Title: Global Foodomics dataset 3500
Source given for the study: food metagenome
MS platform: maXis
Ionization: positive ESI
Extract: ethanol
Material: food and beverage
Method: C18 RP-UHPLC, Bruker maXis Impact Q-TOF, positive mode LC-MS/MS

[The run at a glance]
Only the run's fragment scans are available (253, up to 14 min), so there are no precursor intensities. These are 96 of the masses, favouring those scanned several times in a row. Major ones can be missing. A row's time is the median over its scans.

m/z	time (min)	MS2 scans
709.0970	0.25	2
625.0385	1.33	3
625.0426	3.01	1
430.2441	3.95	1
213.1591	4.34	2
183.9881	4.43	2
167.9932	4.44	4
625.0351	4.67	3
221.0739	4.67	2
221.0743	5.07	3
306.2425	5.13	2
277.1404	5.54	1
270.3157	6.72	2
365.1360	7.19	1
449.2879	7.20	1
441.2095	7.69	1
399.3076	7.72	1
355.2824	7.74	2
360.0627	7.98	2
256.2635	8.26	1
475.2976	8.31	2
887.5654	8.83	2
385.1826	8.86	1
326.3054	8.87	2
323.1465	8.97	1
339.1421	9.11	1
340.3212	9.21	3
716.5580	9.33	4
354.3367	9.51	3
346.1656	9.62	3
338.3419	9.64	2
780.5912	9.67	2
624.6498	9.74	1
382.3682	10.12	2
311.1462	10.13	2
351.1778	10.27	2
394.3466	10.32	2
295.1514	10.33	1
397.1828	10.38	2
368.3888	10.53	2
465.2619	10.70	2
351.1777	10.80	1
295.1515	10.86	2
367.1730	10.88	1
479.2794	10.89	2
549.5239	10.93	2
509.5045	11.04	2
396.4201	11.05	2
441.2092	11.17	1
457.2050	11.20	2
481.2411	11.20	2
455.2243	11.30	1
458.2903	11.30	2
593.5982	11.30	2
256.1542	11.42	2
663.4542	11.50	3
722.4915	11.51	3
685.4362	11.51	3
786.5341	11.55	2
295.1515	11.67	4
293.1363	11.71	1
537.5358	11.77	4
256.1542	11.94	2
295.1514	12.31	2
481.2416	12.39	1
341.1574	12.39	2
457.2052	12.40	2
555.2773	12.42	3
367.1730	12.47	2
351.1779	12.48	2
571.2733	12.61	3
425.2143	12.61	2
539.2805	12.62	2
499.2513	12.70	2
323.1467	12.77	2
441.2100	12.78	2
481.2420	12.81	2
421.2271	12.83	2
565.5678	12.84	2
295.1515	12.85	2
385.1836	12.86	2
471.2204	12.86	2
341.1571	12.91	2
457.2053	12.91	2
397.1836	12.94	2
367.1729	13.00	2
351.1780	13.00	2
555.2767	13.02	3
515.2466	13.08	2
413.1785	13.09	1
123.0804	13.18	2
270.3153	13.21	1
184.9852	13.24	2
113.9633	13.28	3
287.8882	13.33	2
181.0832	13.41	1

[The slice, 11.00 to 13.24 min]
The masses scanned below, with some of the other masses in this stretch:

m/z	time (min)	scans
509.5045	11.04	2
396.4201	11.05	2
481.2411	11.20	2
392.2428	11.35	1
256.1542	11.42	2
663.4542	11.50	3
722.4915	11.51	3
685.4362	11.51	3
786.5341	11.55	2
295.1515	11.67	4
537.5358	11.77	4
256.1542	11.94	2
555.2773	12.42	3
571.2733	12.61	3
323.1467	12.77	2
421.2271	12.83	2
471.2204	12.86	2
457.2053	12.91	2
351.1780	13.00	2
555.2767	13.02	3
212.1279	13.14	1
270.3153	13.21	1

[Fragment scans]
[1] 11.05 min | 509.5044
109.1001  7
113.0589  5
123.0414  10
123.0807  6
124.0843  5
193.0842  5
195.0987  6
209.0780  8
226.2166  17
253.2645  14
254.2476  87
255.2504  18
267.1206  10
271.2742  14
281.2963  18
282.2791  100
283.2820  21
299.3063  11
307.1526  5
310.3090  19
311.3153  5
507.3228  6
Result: Ion C32H65N2O2+, likely [M+H]+ of C32H64N2O2; structure open. Class: Fatty Acyls.
Candidates for C32H64N2O2 [M+H]+, with the chance of each:
- N-[2-(tetradecanoylamino)ethyl]hexadecanamide, CCCCCCCCCCCCCCCC(=O)NCCNC(=O)CCCCCCCCCCCCC: 0.50
- not listed: 0.50

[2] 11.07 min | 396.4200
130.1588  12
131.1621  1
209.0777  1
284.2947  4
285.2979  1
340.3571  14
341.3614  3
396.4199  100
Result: Ion C26H54NO+, likely [M+H]+ of C26H53NO; structure open. Class: Fatty Acyls.
Candidates for C26H53NO [M+H]+, with the chance of each:
- N,N-dibutyloctadecanamide, CCCCCCCCCCCCCCCCCC(=O)N(CCCC)CCCC: 0.24
- N,N-bis(2-methylpropyl)octadecanamide, CCCCCCCCCCCCCCCCCC(=O)N(CC(C)C)CC(C)C: 0.21
- N,N-di(butan-2-yl)octadecanamide, CCCCCCCCCCCCCCCCCC(=O)N(C(C)CC)C(C)CC: 0.04
- not listed: 0.51

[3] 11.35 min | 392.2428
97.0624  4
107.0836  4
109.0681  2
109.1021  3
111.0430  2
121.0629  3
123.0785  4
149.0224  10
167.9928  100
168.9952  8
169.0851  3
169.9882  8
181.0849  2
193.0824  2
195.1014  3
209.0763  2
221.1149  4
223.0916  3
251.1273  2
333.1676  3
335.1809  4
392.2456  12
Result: Tentative composition C22H34NO5+. This spectrum alone may not be enough to confirm it.

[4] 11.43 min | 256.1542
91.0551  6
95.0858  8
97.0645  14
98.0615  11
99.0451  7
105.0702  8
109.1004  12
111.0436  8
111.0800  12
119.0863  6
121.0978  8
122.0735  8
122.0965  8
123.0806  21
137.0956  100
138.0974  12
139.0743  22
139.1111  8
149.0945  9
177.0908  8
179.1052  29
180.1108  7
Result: The ion is C13H22NO4+.

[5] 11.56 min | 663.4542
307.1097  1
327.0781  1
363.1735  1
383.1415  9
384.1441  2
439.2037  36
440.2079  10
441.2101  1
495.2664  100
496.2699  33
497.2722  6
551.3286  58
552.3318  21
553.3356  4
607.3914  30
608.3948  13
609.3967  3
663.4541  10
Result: Level 2: Tris(2,4-di-tert-butylphenyl)phosphate | C42H63O4P | [M+H]+ | c1(C(C)(C)C)ccc(OP(=O)(Oc2ccc(C(C)(C)C)cc2C(C)(C)C)Oc2ccc(C(C)(C)C)cc2C(C)(C)C)c(C(C)(C)C)c1. Compound class: Organic phosphoric acids and derivatives.

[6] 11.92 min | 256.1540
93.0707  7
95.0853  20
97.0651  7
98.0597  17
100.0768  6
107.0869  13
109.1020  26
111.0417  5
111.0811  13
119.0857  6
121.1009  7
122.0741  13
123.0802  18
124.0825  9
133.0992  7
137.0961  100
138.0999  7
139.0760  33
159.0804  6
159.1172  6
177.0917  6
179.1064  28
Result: The ion is C13H22NO4+.

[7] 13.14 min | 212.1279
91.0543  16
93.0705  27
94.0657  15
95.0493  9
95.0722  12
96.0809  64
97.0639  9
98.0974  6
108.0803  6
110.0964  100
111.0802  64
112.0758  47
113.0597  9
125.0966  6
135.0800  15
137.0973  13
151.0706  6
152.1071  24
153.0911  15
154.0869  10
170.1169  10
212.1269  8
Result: The ion is C11H18NO3+.

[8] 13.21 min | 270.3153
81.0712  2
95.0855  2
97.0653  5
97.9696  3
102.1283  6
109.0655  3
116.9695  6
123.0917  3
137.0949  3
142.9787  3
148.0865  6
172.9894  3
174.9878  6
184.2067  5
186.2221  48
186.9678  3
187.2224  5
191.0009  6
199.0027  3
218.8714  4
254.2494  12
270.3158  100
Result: The ion is C18H40N+. Class: Organonitrogen compounds.

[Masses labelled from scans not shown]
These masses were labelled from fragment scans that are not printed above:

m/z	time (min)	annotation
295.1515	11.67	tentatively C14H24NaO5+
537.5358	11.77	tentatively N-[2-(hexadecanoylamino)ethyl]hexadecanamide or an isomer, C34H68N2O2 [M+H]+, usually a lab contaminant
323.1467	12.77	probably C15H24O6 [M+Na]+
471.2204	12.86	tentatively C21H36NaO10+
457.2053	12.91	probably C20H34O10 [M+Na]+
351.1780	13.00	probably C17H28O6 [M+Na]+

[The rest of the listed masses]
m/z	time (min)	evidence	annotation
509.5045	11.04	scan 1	probably C32H64N2O2 [M+H]+
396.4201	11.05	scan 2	probably C26H53NO [M+H]+
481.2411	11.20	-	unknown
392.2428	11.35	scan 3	tentatively C22H34NO5+
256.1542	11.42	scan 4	C13H22NO4+
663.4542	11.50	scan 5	putatively Tris(2,4-di-tert-butylphenyl)phosphate, C42H63O4P [M+H]+, usually a lab contaminant
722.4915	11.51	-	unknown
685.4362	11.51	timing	probably [M+Na]+ of the molecule that gives 663.4542 (putatively Tris(2,4-di-tert-butylphenyl)phosphate), usually a lab contaminant
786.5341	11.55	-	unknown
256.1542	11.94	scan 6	C13H22NO4+
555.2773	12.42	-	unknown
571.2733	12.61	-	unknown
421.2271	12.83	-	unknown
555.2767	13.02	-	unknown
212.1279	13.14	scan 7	C11H18NO3+
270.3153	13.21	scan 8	C18H40N+

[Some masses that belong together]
- At 11.50 min, 2 masses probably come from one molecule, putatively Tris(2,4-di-tert-butylphenyl)phosphate (C42H63O4P), usually a lab contaminant: 663.4542 [M+H]+ and 685.4362 [M+Na]+.